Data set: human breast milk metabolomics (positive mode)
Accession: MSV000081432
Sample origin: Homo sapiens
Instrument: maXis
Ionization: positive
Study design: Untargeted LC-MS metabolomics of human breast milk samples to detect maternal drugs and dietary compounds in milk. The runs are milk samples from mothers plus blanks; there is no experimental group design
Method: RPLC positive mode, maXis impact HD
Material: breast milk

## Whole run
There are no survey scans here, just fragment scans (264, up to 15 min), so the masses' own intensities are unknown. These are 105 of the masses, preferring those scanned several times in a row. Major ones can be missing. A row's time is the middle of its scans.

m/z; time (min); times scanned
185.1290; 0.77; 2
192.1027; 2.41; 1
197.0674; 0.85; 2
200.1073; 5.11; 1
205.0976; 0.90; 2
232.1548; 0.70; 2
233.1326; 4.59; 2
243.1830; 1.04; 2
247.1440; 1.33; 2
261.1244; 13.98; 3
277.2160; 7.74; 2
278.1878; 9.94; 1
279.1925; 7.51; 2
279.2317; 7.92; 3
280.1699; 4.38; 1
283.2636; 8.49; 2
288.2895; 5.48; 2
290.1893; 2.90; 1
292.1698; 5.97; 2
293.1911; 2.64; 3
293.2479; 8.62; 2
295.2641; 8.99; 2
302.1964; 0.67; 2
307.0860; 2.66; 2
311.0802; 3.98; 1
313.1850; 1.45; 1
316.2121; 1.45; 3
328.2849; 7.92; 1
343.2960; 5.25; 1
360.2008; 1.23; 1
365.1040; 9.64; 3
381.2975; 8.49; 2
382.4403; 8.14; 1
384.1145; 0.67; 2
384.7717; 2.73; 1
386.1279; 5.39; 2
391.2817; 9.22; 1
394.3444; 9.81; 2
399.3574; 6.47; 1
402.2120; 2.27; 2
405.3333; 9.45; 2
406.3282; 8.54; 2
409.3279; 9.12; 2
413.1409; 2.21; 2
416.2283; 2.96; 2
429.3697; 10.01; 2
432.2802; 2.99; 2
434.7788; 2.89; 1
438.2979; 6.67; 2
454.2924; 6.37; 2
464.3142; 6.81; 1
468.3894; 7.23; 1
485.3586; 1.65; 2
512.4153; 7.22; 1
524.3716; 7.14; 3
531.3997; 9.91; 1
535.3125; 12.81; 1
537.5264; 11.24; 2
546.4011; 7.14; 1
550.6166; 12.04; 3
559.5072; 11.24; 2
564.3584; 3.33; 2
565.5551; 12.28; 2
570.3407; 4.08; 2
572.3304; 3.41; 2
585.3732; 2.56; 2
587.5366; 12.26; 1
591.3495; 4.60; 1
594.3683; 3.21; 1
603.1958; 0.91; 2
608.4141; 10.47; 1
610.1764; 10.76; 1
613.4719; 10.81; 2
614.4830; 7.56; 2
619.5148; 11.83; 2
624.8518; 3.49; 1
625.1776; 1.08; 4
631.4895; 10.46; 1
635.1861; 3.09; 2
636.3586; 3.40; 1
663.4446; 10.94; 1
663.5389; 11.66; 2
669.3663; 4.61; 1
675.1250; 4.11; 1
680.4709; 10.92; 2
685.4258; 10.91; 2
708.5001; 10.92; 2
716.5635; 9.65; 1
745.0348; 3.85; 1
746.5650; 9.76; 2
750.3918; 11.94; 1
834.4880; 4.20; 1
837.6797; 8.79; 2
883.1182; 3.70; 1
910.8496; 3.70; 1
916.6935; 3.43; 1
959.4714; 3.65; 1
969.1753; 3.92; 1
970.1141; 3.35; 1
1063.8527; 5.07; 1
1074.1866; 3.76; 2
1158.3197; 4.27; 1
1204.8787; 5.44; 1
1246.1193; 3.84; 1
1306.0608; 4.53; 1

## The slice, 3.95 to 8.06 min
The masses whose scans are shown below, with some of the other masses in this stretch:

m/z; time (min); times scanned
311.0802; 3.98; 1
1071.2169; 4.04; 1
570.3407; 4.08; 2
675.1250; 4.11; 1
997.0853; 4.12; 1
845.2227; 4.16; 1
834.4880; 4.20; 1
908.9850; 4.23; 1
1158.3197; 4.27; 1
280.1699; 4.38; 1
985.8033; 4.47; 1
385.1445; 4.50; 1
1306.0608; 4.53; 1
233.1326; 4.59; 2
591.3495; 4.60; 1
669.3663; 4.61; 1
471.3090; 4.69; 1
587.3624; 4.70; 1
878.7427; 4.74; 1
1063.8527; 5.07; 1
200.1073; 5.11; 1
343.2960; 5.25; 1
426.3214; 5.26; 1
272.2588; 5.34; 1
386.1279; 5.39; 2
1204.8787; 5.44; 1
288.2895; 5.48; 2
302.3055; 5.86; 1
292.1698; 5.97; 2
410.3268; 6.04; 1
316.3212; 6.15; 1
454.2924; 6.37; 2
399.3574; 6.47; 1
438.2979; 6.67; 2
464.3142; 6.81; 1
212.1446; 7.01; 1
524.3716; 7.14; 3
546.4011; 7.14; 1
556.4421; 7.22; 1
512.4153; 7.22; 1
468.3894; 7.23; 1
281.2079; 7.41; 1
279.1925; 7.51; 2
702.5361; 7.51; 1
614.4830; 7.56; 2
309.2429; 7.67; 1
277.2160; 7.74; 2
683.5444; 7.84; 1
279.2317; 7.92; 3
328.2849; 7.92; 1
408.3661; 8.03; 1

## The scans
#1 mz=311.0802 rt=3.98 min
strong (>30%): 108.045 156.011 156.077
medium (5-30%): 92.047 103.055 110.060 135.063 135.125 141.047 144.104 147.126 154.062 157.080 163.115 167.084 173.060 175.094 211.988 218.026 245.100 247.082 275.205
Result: Likely Sulfadimethoxine, COc1cc(NS(=O)(=O)c2ccc(N)cc2)nc(OC)n1 (C12H14N4O4S, [M+H]+). (p = 0.79).
Ranked candidates for C12H14N4O4S [M+H]+:
Sulfadimethoxine, COc1cc(NS(=O)(=O)c2ccc(N)cc2)nc(OC)n1 79%
sulphamoprine, COc1cc(OC)nc(NS(=O)(=O)c2ccc(N)cc2)n1 14%
Sulfadoxine, COc1ncnc(NS(=O)(=O)c2ccc(N)cc2)c1OC 4%
none of these 3%
Annotated peaks:
m/z 103.055 C8H7+
m/z 108.045 C6H6NO+
m/z 110.060 C6H8NO+
m/z 141.047 C6H9N2S+
m/z 154.062 C6H8N3O2+ (*Nc1cc(OC)nc(OC)n1)
m/z 156.011 C6H6NO2S+ (*S(=O)(=O)c1ccc(N)cc1)
m/z 156.077 C6H10N3O2+ (*Nc1cc(OC)nc(OC)n1)
m/z 218.026 C11H8NO2S+ (CH7N3O2 lost)
m/z 247.082 C11H11N4O3+ (CH4OS lost)

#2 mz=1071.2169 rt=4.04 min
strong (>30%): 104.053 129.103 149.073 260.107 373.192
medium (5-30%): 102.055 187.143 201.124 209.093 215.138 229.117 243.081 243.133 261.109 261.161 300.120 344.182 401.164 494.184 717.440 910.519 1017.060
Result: Fragments with one fitting formula: 102.055 C4H8NO2+.

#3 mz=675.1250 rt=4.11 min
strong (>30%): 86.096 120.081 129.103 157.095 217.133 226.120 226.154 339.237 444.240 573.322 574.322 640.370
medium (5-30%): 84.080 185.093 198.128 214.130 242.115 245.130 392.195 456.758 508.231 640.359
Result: Fragments with one fitting formula: 86.096 C5H12N+, 84.080 C5H10N+. Possible markers: 86.096 (leucine or isoleucine immonium), 84.080 (lysine or pipecolate immonium).

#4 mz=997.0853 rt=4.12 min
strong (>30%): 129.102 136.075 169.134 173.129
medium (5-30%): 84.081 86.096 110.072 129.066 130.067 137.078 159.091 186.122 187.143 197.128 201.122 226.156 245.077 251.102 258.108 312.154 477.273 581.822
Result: Fragments with one fitting formula: 86.096 C5H12N+, 84.081 C5H10N+. Possible markers: 86.096 (leucine or isoleucine immonium), 84.081 (lysine or pipecolate immonium).

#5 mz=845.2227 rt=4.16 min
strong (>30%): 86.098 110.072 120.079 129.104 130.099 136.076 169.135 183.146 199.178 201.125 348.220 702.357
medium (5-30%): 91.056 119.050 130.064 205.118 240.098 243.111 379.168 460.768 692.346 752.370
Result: Fragments with one fitting formula: 169.135 C9H17N2O+, 86.098 C5H12N+. Possible markers: 86.098 (leucine or isoleucine immonium).

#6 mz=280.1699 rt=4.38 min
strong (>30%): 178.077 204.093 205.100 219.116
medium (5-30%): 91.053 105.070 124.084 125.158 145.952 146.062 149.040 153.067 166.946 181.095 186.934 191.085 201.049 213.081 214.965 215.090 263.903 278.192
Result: Likely formula C19H21NO ([M+H]+, ion C19H22NO+).

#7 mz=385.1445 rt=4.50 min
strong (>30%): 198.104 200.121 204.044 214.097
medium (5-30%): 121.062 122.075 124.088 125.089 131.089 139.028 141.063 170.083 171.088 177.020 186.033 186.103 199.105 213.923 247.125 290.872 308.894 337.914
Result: Likely formula C18H20N6O2S ([M+H]+, ion C18H21N6O2S+). This scan alone may not settle the call. (p = 0.75).
Ranked candidates for C18H20N6O2S [M+H]+:
Cc1cc(C)nc(Nc2ccc(S(=O)(=O)Nc3nc(C)cc(C)n3)cc2)n1 (in silico) 14%
none of these 86%
Annotated peaks:
m/z 122.075 C3H12N3S+
m/z 124.088 C6H10N3+
m/z 131.089 C7H15S+
m/z 171.088 C6H11N4O2+
m/z 186.103 C11H12N3+
m/z 214.097 C12H12N3O+

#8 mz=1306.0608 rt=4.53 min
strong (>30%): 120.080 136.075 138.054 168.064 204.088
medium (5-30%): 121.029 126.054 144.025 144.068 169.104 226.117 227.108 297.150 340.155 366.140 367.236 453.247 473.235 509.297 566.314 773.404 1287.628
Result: Unknown.

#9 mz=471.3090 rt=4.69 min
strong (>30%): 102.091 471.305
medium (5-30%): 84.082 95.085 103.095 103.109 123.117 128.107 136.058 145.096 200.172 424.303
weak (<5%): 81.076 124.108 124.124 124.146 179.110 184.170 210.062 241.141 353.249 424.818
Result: Likely formula C24H42N2O7 ([M+H]+, ion C24H43N2O7+). This scan alone may not settle the call. (p = 0.71).
Annotated peaks:
m/z 84.082 C5H10N+
m/z 95.085 C7H11+
m/z 102.091 C5H12NO+
m/z 123.117 C9H15+
m/z 128.107 C7H14NO+
m/z 184.170 C11H22NO+
m/z 210.062 C6H12NO7+
m/z 241.141 C8H21N2O6+
m/z 471.305 precursor

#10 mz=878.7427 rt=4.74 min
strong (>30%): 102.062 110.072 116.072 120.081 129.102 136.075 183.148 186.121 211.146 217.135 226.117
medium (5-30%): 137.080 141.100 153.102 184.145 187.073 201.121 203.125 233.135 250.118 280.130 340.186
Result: Fragments with one fitting formula: 116.072 C5H10NO2+.

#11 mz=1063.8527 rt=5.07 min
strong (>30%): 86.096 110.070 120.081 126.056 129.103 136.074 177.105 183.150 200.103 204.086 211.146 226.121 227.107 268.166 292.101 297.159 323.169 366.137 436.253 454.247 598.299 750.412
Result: Fragments with one fitting formula: 120.081 C8H10N+, 86.096 C5H12N+. Possible markers: 120.081 (phenylalanine immonium), 86.096 (leucine or isoleucine immonium).

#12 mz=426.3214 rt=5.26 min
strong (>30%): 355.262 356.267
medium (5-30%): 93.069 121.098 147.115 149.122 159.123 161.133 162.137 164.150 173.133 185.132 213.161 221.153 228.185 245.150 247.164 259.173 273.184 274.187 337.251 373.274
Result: [M+NH4]+ of C24H40O5; a weak lead is cholic acid, CC(CCC(=O)O)C1CCC2C3C(O)CC4CC(O)CCC4(C)C3CC(O)C12C or something close to it. Much of the strong signal is not assigned to this ion.

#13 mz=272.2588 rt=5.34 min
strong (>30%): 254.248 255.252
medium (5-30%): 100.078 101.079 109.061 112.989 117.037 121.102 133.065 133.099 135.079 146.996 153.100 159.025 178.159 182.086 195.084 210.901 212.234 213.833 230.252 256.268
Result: The ion is C16H34NO2+. Much of the strong signal is not assigned to this ion.

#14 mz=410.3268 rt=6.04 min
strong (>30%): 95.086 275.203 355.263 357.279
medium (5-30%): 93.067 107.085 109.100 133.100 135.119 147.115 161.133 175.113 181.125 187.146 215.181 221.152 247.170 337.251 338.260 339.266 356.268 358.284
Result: Likely formula C24H40O4 ([M+NH4]+, ion C24H44NO4+). (p = 0.71).
Annotated peaks:
m/z 95.086 C7H11+
m/z 107.085 C8H11+
m/z 109.100 C8H13+
m/z 133.100 C10H13+
m/z 161.133 C12H17+
m/z 175.113 C12H15O+
m/z 215.181 C16H23+
m/z 221.152 C14H21O2+
m/z 339.266 C24H35O+
m/z 357.279 C24H37O2+ (2 H2O + NH3 lost)

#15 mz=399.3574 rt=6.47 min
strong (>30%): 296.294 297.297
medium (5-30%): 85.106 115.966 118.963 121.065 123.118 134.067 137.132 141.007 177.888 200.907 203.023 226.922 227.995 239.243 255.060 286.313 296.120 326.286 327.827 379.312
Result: Tentative composition C23H47N2O3+. (p = 0.70).
Ranked candidates for C23H46N2O3 [M+H]+:
pendecamaine, CCCCCCCCCCCCCCCC(=O)NCCC[N+](C)(C)CC(=O)[O-] 47%
none of these 53%
Annotated peaks:
m/z 121.065 C8H9O+
m/z 123.118 C9H15+
m/z 137.132 C10H17+
m/z 286.313 C18H40NO+
m/z 296.294 C19H38NO+

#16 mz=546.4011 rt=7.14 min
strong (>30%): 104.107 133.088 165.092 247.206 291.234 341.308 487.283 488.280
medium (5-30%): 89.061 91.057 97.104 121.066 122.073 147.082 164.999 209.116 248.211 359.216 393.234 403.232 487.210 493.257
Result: Tentative composition C29H56NO8+. (p = 0.69).
Annotated peaks:
m/z 121.066 C8H9O+
m/z 147.082 C10H11O+
m/z 165.092 C10H13O2+
m/z 209.116 C12H17O3+
m/z 247.206 C17H27O+
m/z 291.234 C19H31O2+
m/z 341.308 C21H41O3+
m/z 403.232 C20H35O8+

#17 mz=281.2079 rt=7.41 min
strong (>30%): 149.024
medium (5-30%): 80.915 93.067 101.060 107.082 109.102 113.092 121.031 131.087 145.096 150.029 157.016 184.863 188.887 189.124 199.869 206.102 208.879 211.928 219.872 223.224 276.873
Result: Fragments with one fitting formula: 109.102 C8H13+.

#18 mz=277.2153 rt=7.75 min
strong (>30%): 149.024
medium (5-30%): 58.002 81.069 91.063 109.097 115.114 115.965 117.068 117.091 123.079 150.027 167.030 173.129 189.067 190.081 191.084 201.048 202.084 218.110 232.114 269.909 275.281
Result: Tentative composition C18H29O2+. This scan alone may not settle the call. Much of the strong signal is not assigned to this ion.

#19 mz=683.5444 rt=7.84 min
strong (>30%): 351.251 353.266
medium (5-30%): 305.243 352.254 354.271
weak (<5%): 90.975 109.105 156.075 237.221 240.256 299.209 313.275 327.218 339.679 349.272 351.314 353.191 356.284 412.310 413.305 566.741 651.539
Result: The ion is C38H76NaO8+. This scan alone may not settle the call. (p = 0.93).
Annotated peaks:
m/z 305.243 C18H34NaO2+
m/z 313.275 C19H37O3+

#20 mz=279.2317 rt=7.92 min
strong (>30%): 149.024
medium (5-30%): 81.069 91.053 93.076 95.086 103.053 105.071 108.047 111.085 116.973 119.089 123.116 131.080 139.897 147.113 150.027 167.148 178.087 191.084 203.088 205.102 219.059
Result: Tentative composition C18H31O2+. Much of the strong signal is not assigned to this ion.

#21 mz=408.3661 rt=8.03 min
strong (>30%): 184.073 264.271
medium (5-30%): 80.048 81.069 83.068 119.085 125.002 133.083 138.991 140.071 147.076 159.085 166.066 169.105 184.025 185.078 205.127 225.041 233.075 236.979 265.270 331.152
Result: Fragments with one fitting formula: 147.076 C5H11N2O3+.

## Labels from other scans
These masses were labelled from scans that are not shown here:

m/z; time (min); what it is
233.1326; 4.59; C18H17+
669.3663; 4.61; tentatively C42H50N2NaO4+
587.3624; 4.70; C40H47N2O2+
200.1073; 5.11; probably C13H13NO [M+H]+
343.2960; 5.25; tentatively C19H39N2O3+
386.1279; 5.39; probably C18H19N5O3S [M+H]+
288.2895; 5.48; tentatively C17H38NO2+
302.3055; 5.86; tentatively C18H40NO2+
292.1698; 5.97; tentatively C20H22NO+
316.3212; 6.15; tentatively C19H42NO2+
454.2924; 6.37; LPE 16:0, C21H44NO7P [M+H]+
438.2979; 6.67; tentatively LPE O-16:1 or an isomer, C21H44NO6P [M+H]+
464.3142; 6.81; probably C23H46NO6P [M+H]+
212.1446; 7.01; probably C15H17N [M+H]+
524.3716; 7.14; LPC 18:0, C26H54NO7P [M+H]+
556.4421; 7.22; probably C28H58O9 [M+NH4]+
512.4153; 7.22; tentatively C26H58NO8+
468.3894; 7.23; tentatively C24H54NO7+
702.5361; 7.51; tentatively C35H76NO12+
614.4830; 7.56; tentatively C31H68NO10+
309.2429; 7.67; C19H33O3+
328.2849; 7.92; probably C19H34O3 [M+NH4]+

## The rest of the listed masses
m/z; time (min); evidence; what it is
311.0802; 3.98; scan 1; likely Sulfadimethoxine, C12H14N4O4S [M+H]+, often an added standard
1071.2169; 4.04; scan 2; unknown
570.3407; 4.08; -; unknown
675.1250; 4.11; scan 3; unknown
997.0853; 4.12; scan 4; unknown
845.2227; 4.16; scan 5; unknown
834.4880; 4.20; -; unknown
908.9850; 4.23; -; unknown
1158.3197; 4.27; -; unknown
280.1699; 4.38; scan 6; probably C19H21NO [M+H]+
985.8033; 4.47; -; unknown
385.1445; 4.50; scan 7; probably C18H20N6O2S [M+H]+
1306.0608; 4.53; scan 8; unknown
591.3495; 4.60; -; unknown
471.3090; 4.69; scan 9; probably C24H42N2O7 [M+H]+
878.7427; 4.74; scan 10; unknown
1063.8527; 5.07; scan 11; unknown
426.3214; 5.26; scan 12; tentatively cholic acid or an isomer, C24H40O5 [M+NH4]+ (the spectrum may be mixed)
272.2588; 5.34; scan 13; probably C16H34NO2+ (the spectrum may be mixed)
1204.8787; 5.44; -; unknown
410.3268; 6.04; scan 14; probably C24H40O4 [M+NH4]+
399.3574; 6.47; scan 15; tentatively C23H47N2O3+
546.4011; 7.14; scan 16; tentatively C29H56NO8+
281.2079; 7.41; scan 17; unknown
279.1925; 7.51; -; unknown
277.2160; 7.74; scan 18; tentatively C18H29O2+ (the spectrum may be mixed)
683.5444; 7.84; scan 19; probably C38H76NaO8+
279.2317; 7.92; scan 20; tentatively C18H31O2+ (the spectrum may be mixed)
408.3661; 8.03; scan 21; unknown